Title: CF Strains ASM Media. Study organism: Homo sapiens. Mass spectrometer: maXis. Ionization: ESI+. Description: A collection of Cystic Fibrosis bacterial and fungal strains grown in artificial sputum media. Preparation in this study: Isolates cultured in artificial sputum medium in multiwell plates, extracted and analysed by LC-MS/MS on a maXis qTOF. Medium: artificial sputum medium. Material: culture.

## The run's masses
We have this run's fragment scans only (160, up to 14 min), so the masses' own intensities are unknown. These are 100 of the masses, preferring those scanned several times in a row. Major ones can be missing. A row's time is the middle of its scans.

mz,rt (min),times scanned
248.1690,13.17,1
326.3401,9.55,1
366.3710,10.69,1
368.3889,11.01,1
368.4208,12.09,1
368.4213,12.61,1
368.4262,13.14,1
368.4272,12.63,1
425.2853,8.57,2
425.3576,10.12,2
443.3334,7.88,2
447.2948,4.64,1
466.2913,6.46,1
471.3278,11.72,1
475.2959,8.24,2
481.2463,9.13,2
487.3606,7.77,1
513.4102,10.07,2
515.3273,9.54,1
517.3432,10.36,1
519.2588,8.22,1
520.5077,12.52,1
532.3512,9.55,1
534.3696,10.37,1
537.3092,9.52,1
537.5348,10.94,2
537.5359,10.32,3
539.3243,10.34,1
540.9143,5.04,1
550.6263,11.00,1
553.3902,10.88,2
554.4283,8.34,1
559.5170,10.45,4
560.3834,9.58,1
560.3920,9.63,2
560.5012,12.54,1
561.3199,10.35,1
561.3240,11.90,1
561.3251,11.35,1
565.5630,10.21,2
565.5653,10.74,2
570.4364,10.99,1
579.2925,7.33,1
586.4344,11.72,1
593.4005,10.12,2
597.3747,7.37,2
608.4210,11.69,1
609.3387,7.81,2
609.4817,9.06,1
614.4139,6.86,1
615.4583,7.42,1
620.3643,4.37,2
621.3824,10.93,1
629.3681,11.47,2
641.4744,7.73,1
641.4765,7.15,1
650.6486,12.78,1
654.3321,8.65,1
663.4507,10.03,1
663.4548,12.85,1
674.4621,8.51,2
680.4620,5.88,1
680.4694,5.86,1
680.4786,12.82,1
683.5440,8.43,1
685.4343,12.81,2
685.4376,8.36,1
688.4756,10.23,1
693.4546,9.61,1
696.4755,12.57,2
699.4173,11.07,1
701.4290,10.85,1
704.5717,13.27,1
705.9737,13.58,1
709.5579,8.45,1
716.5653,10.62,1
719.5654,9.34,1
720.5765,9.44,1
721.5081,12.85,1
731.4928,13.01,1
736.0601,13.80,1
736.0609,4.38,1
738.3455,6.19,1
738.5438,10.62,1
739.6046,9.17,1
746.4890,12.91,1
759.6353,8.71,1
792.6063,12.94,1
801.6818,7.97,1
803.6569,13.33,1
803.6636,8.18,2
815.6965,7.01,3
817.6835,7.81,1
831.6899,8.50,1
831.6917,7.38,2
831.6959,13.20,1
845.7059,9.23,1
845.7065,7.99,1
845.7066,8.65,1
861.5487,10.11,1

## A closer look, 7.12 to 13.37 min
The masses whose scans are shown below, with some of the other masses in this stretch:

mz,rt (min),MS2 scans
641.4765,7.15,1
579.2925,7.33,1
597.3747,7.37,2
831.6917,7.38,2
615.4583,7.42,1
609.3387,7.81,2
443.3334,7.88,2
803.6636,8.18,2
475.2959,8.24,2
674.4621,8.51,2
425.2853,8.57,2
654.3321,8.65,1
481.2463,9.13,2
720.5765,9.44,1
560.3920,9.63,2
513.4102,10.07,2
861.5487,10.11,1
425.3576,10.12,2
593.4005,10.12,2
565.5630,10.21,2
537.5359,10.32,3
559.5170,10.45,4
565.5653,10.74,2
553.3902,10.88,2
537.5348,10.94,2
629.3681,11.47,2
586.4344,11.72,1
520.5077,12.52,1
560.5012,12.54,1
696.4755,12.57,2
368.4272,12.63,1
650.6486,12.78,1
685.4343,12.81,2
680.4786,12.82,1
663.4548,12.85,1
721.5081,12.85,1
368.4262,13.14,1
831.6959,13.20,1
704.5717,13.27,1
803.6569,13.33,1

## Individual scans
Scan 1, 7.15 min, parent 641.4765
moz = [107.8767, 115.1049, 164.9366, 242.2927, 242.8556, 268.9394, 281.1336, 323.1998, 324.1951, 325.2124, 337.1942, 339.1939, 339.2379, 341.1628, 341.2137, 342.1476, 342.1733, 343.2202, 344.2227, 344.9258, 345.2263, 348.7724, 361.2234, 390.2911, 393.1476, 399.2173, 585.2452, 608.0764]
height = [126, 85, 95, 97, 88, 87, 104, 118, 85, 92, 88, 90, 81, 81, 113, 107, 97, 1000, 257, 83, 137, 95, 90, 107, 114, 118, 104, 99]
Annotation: Ion formula probably C40H65O6+. Much of the strong signal is not assigned to this ion.

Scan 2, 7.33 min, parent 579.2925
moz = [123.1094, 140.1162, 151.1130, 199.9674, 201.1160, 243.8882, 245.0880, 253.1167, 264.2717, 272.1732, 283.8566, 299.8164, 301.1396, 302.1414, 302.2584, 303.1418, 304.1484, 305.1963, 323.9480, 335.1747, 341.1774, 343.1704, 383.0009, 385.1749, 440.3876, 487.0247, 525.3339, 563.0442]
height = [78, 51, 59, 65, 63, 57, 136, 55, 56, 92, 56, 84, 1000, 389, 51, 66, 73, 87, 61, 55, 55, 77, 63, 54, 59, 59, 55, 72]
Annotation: Ion formula probably C32H44NaO8+. (p = 0.59).
Peaks:
385.1749 C24H26NaO3+
343.1704 C15H28NaO7+
341.1774 C21H25O4+
305.1963 C15H29O6+
301.1396 C16H22NaO4+
151.1130 C10H15O+

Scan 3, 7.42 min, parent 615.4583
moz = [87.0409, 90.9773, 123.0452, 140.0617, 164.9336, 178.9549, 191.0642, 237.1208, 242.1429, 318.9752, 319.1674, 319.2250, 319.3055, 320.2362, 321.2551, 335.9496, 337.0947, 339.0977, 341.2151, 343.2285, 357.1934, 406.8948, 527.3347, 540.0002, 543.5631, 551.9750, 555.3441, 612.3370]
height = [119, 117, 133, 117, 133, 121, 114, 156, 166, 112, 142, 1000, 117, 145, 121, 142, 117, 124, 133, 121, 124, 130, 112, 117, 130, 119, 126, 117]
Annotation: Low-mass fragments fit 123.0452 C7H7O2+. No confident formula. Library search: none.

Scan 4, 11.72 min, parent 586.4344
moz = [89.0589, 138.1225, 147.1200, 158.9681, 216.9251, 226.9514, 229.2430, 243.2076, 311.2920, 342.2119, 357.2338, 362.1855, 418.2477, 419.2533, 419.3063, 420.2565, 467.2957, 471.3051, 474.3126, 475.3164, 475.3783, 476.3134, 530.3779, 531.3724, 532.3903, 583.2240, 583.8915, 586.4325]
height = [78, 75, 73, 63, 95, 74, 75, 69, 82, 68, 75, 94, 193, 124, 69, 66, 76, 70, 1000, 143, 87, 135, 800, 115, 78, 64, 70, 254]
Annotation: Ion formula probably C38H56N3O2+. A better scan would help confirm this. (p = 0.88).
Peaks:
586.4325 precursor
532.3903 C34H50N3O2+ (C4H6 lost)
530.3779 C34H48N3O2+ (C4H8 lost)
474.3126 C30H40N3O2+
419.3063 C28H39N2O+
418.2477 C26H32N3O2+
362.1855 C22H24N3O2+
357.2338 C25H29N2+
311.2920 C20H39O2+
243.2076 C13H27N2O2+

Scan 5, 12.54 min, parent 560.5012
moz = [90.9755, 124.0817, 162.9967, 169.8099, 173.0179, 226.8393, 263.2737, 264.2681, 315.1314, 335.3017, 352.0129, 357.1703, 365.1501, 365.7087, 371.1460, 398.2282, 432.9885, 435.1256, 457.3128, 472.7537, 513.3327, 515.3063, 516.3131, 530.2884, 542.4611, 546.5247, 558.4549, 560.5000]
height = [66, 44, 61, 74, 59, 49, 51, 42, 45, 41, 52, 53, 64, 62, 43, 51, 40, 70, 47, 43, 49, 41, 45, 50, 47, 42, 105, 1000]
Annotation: Ion formula C34H67NNaO3+; adduct and structure open. This ion alone may not settle the call.

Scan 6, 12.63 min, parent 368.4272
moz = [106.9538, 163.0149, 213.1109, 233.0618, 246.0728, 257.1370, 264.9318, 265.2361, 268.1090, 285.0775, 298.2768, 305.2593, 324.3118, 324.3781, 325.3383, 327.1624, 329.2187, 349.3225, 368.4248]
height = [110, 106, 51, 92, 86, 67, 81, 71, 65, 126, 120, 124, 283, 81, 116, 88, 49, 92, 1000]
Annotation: Ion formula probably C25H54N+. A better scan would help confirm this.

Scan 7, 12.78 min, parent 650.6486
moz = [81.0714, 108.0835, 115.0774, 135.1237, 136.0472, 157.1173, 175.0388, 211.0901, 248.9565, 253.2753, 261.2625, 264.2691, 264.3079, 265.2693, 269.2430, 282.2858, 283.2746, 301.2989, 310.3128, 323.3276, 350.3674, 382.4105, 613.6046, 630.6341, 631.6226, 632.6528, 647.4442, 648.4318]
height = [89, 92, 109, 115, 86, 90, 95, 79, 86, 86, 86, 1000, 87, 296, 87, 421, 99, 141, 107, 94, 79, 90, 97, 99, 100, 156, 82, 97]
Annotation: Likely the lipid Cer 42:1;O2 (C42H83NO3, [M+H]+). (p = 0.75).
Peaks:
310.3128 C20H40NO+
264.2691 C18H34N+

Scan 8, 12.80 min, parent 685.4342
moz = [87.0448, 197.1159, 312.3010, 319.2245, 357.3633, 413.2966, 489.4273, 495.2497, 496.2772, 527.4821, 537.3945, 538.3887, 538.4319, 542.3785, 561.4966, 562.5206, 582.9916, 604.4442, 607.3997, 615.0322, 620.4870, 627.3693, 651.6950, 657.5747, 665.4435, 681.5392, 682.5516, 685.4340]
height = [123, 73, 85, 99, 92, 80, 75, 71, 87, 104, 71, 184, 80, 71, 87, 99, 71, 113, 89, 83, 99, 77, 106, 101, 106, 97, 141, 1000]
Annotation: Ion formula C42H63NaO4P+; adduct and structure open. This ion alone may not settle the call.

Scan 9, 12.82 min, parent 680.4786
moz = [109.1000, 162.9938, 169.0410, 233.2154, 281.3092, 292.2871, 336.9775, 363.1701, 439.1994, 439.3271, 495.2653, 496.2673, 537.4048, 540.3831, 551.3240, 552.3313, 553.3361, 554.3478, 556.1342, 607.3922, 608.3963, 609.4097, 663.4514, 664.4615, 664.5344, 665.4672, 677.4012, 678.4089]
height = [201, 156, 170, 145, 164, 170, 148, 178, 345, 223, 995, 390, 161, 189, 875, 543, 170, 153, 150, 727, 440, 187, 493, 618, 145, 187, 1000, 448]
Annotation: Ion formula probably C42H67NO4P+. (p = 0.58).
Peaks:
663.4514 C42H64O4P+ (NH3 lost)
607.3922 C38H56O4P+ (C4H11N lost)
551.3240 C34H48O4P+
495.2653 C30H40O4P+
363.1701 C20H28O4P+
109.1000 C8H13+

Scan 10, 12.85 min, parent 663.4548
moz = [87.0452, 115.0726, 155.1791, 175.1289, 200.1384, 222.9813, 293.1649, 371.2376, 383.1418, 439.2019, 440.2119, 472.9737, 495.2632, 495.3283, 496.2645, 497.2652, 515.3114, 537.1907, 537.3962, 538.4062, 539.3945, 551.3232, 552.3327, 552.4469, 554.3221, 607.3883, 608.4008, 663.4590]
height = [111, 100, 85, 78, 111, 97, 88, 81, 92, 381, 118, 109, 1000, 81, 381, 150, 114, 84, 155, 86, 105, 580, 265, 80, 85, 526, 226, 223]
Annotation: Likely Tris(2,4-di-tert-butylphenyl)phosphate, CC(C)(C)c1ccc(OP(=O)(Oc2ccc(C(C)(C)C)cc2C(C)(C)C)Oc2ccc(C(C)(C)C)cc2C(C)(C)C)c(C(C)(C)C)c1 (C42H63O4P, [M+H]+). (p = 0.78). Class: Organic phosphoric acids and derivatives.
Peaks:
663.4590 precursor
607.3883 C38H56O4P+ (C4H8 lost)
495.2632 C30H40O4P+
439.2019 C26H32O4P+
383.1418 C22H24O4P+
155.1791 C11H23+
Chance of each structure for C42H63O4P [M+H]+:
Tris(2,4-di-tert-butylphenyl)phosphate, CC(C)(C)c1ccc(OP(=O)(Oc2ccc(C(C)(C)C)cc2C(C)(C)C)Oc2ccc(C(C)(C)C)cc2C(C)(C)C)c(C(C)(C)C)c1: 78%
not listed: 22%

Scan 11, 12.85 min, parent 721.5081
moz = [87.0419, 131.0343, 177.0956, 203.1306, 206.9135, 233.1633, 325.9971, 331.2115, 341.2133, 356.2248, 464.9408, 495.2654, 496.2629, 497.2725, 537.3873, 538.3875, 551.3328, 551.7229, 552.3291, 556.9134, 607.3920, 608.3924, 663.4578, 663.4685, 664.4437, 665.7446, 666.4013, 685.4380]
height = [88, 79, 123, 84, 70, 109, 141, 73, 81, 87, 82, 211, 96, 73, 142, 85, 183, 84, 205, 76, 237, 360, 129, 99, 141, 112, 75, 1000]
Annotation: Ion formula probably C44H70N2O4P+. This ion alone may not settle the call.

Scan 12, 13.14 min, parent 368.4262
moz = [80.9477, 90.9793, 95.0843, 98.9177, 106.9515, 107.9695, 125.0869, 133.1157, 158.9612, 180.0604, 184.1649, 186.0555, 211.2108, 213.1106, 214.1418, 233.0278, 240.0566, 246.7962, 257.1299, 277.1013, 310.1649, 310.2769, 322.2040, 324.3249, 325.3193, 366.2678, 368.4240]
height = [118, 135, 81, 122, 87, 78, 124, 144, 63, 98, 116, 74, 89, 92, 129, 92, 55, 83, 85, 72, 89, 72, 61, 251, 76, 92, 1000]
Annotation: Ion formula probably C25H54N+. A better scan would help confirm this.

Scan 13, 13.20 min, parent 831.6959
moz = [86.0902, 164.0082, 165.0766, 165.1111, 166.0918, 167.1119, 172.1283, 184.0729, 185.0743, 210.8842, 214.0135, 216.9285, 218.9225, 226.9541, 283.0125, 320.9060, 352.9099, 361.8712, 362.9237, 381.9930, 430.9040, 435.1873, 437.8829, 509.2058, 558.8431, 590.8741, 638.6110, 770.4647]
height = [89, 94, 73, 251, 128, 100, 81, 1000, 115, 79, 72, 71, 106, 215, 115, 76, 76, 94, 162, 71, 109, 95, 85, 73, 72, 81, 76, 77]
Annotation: Tentatively the lipid SM 42:0;O4 (C47H97N2O8P, [M+H-H2O]+). (p = 0.62).
Peaks:
638.6110 C40H80NO4+
184.0729 C5H15NO4P+
165.1111 C7H17O4+

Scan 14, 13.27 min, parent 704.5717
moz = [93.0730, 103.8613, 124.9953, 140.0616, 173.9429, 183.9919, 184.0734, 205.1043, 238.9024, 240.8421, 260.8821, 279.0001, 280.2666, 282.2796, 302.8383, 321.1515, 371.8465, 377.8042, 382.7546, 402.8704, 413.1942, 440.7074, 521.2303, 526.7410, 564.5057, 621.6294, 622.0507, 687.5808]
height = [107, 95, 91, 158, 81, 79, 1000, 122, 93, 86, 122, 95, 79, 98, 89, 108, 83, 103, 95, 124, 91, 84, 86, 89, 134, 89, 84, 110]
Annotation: Ion formula probably C38H79N3O6P+. (p = 0.58).
Peaks:
564.5057 C34H66N3O3+
282.2796 C18H36NO+
184.0734 C5H15NO4P+

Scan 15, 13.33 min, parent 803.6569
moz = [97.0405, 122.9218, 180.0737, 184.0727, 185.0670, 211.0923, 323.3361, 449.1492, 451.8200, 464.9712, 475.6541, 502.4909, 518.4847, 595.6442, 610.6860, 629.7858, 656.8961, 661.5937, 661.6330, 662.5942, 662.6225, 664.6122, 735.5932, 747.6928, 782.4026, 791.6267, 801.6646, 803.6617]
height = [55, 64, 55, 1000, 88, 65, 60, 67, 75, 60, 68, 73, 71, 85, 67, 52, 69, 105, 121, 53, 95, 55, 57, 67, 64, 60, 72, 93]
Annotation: Ion formula probably C45H92N2O7P+.
Peaks:
803.6617 precursor
662.6225 C39H85NO4P+
661.6330 C39H86N2O3P+
184.0727 C5H15NO4P+

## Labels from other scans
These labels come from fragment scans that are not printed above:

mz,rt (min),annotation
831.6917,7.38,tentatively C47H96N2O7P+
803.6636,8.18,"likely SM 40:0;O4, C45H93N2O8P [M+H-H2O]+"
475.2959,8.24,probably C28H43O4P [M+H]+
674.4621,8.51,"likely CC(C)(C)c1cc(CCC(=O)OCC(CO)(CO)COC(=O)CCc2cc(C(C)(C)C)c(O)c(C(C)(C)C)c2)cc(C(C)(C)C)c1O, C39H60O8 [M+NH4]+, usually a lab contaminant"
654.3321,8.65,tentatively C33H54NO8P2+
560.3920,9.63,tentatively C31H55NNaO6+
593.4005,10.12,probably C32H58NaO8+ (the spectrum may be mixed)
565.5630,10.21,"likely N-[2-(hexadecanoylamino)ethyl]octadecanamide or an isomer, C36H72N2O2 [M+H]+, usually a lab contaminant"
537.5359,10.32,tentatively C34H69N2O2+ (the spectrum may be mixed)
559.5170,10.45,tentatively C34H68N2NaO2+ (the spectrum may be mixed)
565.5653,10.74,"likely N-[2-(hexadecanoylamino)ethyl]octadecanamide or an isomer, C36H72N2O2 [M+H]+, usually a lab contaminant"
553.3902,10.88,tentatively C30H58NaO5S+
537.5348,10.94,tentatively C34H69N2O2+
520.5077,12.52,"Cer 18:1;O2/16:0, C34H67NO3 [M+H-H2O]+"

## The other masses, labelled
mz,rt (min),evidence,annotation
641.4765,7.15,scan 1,tentatively C40H65O6+ (the spectrum may be mixed)
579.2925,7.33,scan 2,tentatively C32H44NaO8+
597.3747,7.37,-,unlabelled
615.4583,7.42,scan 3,unlabelled
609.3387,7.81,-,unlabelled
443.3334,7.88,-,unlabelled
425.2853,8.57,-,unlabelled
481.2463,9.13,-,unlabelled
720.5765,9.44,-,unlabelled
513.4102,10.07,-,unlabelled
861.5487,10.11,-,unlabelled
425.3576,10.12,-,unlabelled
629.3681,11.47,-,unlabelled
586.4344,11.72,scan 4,tentatively C38H56N3O2+
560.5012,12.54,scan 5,probably C34H67NNaO3+
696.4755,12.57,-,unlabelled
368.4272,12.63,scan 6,tentatively C25H54N+
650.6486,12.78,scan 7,"likely Cer 42:1;O2, C42H83NO3 [M+H]+"
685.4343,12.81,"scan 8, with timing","probably [M+Na]+ of the molecule that gives 663.4548 (likely Tris(2,4-di-tert-butylphenyl)phosphate), usually a lab contaminant"
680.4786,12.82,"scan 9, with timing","probably [M+NH4]+ of the molecule that gives 663.4548 (likely Tris(2,4-di-tert-butylphenyl)phosphate), usually a lab contaminant"
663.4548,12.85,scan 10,"likely Tris(2,4-di-tert-butylphenyl)phosphate, C42H63O4P [M+H]+, usually a lab contaminant"
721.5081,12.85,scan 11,tentatively C44H70N2O4P+
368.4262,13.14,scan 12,tentatively C25H54N+
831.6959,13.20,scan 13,"tentatively SM 42:0;O4, C47H97N2O8P [M+H-H2O]+"
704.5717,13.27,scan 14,tentatively C38H79N3O6P+
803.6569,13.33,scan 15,tentatively C45H92N2O7P+

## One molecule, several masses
- At 12.85 min, 3 masses probably come from one molecule, likely Tris(2,4-di-tert-butylphenyl)phosphate (C42H63O4P), usually a lab contaminant: 663.4548 [M+H]+, 685.4343 [M+Na]+ and 680.4786 [M+NH4]+.